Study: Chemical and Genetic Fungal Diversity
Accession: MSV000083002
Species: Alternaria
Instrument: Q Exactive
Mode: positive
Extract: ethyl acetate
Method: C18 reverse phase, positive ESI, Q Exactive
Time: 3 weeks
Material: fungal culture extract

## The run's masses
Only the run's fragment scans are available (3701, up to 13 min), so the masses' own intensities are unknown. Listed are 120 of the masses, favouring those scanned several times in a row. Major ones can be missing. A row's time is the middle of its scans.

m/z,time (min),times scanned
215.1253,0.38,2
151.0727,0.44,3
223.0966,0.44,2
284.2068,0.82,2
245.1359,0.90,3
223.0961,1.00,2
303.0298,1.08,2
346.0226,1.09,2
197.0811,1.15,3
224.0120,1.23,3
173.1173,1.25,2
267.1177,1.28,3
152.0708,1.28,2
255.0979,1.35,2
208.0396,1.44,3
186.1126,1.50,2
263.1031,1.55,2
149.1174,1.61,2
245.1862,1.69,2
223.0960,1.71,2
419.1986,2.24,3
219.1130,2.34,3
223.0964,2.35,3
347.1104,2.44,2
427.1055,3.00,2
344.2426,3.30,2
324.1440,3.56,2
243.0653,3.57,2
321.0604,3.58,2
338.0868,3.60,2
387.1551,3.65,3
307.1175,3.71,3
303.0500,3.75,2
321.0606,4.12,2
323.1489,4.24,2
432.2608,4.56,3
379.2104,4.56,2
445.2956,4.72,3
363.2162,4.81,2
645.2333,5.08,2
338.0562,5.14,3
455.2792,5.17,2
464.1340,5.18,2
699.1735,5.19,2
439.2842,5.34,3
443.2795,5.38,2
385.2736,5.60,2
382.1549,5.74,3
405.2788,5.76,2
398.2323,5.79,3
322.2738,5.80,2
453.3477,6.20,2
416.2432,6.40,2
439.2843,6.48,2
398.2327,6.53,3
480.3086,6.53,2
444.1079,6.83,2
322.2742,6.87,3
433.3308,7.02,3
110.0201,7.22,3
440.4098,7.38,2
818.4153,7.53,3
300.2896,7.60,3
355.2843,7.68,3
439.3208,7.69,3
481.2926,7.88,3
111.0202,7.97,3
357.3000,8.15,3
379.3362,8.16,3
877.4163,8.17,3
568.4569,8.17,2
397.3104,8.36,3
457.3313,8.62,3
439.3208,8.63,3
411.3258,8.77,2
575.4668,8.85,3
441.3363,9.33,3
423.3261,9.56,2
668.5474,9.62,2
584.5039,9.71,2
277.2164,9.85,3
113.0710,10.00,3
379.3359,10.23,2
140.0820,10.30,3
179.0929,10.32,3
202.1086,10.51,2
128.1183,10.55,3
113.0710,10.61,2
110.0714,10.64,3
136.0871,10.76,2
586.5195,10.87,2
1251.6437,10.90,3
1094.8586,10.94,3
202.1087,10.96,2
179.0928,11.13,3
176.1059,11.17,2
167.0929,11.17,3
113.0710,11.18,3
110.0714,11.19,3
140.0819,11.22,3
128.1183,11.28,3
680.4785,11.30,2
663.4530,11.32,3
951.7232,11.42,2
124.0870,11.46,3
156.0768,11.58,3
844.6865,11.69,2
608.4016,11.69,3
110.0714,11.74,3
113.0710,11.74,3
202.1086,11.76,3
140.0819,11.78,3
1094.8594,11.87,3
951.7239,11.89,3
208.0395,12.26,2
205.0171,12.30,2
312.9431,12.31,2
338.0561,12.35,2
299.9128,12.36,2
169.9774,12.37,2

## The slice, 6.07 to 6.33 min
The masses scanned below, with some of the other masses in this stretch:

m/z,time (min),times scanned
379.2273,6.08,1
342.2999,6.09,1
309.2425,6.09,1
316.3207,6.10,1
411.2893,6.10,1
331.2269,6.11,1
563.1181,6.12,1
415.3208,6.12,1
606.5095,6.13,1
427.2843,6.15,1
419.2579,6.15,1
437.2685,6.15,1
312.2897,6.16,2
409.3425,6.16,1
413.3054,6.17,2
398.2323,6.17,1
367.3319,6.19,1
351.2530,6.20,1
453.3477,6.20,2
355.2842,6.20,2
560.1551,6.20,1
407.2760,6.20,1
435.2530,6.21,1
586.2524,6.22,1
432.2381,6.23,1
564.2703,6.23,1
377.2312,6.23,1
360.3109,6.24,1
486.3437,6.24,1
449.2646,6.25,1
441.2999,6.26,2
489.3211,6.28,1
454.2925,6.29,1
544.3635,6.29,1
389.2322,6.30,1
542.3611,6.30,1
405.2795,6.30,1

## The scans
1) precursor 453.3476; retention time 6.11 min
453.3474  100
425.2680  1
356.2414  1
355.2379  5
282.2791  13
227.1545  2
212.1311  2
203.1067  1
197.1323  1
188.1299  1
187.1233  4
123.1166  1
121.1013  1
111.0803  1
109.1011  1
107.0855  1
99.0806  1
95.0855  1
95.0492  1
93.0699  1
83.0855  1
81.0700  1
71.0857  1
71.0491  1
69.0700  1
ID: Tentative composition C29H45N2O2+. (p = 0.51)

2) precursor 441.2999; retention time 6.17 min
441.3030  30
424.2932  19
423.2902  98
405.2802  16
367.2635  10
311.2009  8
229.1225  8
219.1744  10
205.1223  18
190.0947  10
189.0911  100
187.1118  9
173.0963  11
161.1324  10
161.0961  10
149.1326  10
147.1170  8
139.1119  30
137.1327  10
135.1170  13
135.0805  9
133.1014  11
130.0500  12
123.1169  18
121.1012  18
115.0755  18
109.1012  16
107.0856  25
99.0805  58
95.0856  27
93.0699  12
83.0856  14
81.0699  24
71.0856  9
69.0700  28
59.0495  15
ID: Fragment formulas: 423.2902 C28H39O3+, 189.0911 C12H13O2+, 99.0805 C6H11O+. Composition C28H41O4+; not identified further. (p = 0.99)

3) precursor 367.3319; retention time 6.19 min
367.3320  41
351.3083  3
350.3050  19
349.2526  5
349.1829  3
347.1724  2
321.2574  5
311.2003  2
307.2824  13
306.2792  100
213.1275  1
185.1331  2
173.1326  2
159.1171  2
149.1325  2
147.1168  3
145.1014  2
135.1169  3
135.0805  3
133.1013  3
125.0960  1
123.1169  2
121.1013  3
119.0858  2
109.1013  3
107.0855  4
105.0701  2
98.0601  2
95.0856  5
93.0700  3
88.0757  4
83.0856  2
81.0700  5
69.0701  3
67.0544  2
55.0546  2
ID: C22H43N2O2+; most likely C22H42N2O2 as [M+H]+. No structure assigned. (p = 0.95). Likely class: Carboximidic acids and derivatives.
Candidates for C22H42N2O2 [M+H]+, with the chance of each: N-[2-(2-hydroxyethylamino)ethyl]octadeca-9,12-dienamide, CCCCCC=CCC=CCCCCCCCC(=O)NCCNCCO (0.50); something else (0.50)

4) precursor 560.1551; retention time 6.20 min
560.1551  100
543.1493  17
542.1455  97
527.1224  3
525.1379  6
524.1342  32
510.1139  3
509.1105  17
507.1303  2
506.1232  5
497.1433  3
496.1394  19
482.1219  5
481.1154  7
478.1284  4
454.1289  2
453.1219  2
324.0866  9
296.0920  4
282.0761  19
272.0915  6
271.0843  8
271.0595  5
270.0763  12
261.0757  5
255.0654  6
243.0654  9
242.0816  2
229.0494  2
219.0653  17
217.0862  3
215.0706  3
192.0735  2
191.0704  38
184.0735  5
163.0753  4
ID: Tentatively COc1cc(O)c2c(c1)C1=CC3=Nc4cc(C)c(-c5cc(OC)cc(O)c5C(=O)O)cc4OC3(O)CC1(C)OC2=O or a related isomer (C30H25NO10, [M+H]+). (p = 0.52).
Candidates for C30H25NO10 [M+H]+, with the chance of each: COc1cc(O)c2c(c1)C1=CC3=Nc4cc(C)c(-c5cc(OC)cc(O)c5C(=O)O)cc4OC3(O)CC1(C)OC2=O (0.41); something else (0.59)

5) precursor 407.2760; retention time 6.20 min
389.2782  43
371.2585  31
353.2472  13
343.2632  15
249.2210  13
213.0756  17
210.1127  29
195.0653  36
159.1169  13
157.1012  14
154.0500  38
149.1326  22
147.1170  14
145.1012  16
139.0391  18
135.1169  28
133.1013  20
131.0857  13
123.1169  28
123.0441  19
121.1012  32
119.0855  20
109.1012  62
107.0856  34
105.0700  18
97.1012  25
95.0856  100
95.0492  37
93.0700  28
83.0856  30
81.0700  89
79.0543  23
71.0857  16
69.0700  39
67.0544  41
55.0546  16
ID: Small ions: 109.1012 C8H13+, 95.0856 C7H11+, 81.0700 C6H9+, 69.0700 C5H9+, 67.0544 C5H7+.

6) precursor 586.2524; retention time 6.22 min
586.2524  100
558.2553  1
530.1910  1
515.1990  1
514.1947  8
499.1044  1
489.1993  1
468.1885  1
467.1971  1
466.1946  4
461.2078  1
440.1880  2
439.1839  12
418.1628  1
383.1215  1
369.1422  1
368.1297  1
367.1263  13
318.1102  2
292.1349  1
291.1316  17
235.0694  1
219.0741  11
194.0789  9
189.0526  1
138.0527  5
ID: C31H37N3NaO7+; most likely C31H37N3O7 as [M+Na]+. No structure assigned. (p = 0.98). Likely class: Peptidomimetics.
Candidates for C31H37N3O7 [M+Na]+, with the chance of each: CC1NC(=O)C(C(C)C)OC(=O)C(Cc2ccccc2)NC(=O)C(Cc2ccccc2)OC(=O)C2CCCN2C1=O (in silico) (0.14); something else (0.86)

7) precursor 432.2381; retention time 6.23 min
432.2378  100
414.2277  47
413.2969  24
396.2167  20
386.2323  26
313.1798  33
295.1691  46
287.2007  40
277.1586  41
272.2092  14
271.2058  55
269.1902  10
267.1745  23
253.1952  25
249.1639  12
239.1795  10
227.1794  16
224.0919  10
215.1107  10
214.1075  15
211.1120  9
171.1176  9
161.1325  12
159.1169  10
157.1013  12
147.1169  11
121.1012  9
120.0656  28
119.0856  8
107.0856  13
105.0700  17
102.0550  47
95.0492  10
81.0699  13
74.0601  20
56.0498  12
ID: Peaks explained: 414.2277 C24H32NO5+, 271.2058 C19H27O+. Composition C24H34NO6+; not identified further. (p = 0.98)

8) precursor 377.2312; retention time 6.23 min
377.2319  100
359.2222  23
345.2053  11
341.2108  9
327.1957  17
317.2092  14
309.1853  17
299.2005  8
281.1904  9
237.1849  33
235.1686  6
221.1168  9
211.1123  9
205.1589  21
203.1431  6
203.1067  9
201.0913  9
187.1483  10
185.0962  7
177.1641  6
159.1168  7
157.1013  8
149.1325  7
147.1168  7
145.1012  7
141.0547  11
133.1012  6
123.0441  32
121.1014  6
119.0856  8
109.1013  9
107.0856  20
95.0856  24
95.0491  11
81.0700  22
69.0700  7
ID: Peaks explained: 359.2222 C22H31O4+, 237.1849 C15H25O2+, 123.0441 C7H7O2+, 95.0856 C7H11+. C22H33O5+; most likely C22H32O5 as [M+H]+. No structure assigned. (p = 0.87) Likely class: Prenol lipids.

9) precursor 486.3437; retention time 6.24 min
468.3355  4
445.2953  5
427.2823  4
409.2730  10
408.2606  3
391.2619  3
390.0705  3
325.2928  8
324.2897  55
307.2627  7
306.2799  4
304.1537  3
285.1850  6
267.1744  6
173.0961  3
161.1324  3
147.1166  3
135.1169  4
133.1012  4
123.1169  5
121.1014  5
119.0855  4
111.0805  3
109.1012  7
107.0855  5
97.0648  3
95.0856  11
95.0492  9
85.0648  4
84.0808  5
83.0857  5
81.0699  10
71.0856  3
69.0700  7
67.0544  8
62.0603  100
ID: Peaks explained: 324.2897 C20H38NO2+, 95.0856 C7H11+, 95.0492 C6H7O+, 81.0699 C6H9+, 67.0544 C5H7+, 62.0603 C2H8NO+. Tentative composition C26H48NO7+. (p = 0.51).
Candidates for C26H47NO7 [M+H]+, with the chance of each: CCCCCC=CCC=CCCCCCCCC(=O)NCCOC1OC(CO)C(O)C(O)C1O (in silico) (0.07); CCCCCC=CCC=CCCCCCCCC(=O)N(CCO)C1OC(CO)C(O)C(O)C1O (in silico) (0.05); something else (0.88)

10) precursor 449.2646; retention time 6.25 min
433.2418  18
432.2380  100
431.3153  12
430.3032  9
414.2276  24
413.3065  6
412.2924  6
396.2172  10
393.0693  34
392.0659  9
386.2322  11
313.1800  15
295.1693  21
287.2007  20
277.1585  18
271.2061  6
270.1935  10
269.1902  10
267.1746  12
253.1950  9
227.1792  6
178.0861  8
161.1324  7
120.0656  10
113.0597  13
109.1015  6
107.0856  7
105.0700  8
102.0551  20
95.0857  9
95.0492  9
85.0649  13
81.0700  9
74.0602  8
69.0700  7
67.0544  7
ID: Tentative composition C24H37N2O6+. (p = 0.65)

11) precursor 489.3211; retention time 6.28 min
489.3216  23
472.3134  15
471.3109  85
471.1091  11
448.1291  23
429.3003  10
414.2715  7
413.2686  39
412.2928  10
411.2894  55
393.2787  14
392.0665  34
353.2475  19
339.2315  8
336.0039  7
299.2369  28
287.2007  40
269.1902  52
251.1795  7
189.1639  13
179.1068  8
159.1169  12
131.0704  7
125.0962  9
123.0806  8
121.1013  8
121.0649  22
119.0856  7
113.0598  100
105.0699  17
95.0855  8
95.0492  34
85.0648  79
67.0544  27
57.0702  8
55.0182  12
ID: Composition C29H45O6+; not identified further. (p = 0.92)

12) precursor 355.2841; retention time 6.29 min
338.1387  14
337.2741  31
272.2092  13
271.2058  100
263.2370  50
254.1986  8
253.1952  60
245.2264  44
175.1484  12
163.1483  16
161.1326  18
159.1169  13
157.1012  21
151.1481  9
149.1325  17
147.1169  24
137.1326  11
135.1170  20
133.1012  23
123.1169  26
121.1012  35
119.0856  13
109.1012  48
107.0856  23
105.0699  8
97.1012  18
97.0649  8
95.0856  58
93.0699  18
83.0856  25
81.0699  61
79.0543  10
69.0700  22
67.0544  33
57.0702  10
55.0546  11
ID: Fragments: 271.2058 C19H27O+, 263.2370 C18H31O+, 253.1952 C19H25+, 109.1012 C8H13+, 95.0856 C7H11+, 81.0699 C6H9+. C21H39O4+; most likely C21H38O4 as [M+H]+. No structure assigned. (p = 0.96)

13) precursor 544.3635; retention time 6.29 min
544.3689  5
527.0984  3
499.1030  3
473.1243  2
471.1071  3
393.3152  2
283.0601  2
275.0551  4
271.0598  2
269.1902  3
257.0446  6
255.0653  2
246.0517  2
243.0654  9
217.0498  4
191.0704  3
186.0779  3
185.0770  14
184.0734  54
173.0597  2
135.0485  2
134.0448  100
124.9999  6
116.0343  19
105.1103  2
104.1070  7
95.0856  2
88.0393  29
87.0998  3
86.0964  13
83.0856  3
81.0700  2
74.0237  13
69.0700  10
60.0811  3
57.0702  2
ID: Formula candidates: C32H50NO6+ 0.82. If C32H50NO6+: fragment formulas: 257.0446 C14H9O5+, 243.0654 C14H11O4+, 69.0700 C5H9+.

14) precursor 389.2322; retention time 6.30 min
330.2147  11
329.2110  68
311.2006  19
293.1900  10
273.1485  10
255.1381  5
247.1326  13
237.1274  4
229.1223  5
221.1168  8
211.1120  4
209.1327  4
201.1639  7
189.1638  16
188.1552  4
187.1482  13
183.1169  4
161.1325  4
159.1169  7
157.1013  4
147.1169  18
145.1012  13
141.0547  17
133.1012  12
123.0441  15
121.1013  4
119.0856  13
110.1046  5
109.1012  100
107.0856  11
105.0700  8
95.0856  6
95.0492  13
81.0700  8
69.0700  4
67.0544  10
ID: C23H33O5+; most likely C23H32O5 as [M+H]+. No structure assigned. (p = 0.89). Likely class: Prenol lipids.
Candidates for C23H32O5 [M+H]+, with the chance of each: Tricycloalternarene b, CC(=O)OCC(C)=CCCC(C)C1=CCC2(C)OC3=C(CC12)C(=O)C(O)CC3 (0.11); CC(=O)OC(C)(C)C=CCC(C)C1=CCC2(C)OC3=C(CC12)C(=O)C(O)CC3 (in silico) (0.04); CC(=O)OCC(C)=CCCC(C)C1=CCC2(C)OC3=C(CC12)C(=O)CCC3O (in silico) (0.04); something else (0.81)

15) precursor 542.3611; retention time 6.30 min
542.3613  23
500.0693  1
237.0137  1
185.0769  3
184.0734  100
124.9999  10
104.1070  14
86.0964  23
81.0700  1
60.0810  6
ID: Composition C29H53NO6P+; not identified further. (p = 0.99).
Candidates for C29H53NO6P [M]+, with the chance of each: CCCCCC=CCC=CCC=CCC=CCCCC(=O)OC(CC)COP(=O)(O)OCC[N+](C)(C)C (0.10); CC(CCC(=O)O)C1CCC2C3CCC4CC(OP(=O)(O)OCC[N+](C)(C)C)CCC4(C)C3CCC12C (0.04); something else (0.86)

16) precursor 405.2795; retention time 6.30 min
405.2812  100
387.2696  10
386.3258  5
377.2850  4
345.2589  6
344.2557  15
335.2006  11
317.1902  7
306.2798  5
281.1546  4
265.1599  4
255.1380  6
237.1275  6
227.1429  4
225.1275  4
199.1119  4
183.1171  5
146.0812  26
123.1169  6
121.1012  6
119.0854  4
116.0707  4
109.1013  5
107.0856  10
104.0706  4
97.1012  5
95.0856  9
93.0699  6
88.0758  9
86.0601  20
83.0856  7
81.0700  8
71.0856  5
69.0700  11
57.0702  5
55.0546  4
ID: Tentative composition C28H37O2+. Possibly formed in the source. (p = 0.83)

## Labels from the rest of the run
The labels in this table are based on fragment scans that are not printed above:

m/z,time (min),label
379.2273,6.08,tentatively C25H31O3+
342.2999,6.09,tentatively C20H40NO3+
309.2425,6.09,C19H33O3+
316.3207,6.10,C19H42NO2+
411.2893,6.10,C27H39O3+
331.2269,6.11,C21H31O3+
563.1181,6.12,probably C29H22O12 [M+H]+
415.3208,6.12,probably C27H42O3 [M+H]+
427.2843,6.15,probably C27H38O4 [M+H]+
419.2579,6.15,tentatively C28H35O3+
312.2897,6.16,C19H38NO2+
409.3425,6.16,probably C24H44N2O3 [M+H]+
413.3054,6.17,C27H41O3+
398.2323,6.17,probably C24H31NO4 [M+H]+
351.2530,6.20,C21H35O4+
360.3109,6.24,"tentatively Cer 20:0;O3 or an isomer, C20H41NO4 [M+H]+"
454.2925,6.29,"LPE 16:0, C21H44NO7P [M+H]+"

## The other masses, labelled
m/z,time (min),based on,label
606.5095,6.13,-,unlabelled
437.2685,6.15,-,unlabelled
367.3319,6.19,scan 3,probably C22H42N2O2 [M+H]+
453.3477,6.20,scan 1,tentatively C29H45N2O2+
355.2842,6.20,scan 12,probably C21H38O4 [M+H]+
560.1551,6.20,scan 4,"tentatively COc1cc(O)c2c(c1)C1=CC3=Nc4cc(C)c(-c5cc(OC)cc(O)c5C(=O)O)cc4OC3(O)CC1(C)OC2=O or an isomer, C30H25NO10 [M+H]+"
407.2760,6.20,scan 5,unlabelled
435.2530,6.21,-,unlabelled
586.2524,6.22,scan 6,probably C31H37N3O7 [M+Na]+
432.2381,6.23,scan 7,C24H34NO6+
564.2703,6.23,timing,probably [M+H]+ of the molecule that gives 586.2524 (C31H37N3O7)
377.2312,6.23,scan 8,probably C22H32O5 [M+H]+
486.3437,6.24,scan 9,tentatively C26H48NO7+
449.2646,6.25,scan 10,tentatively C24H37N2O6+
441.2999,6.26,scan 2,C28H41O4+
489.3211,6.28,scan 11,C29H45O6+
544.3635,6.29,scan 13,unlabelled
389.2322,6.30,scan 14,probably C23H32O5 [M+H]+
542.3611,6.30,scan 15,C29H53NO6P+
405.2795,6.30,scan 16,tentatively C28H37O2+

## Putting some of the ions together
- At 6.22 min, 2 masses probably come from one molecule, C31H37N3O7: 586.2524 [M+Na]+ and 564.2703 [M+H]+.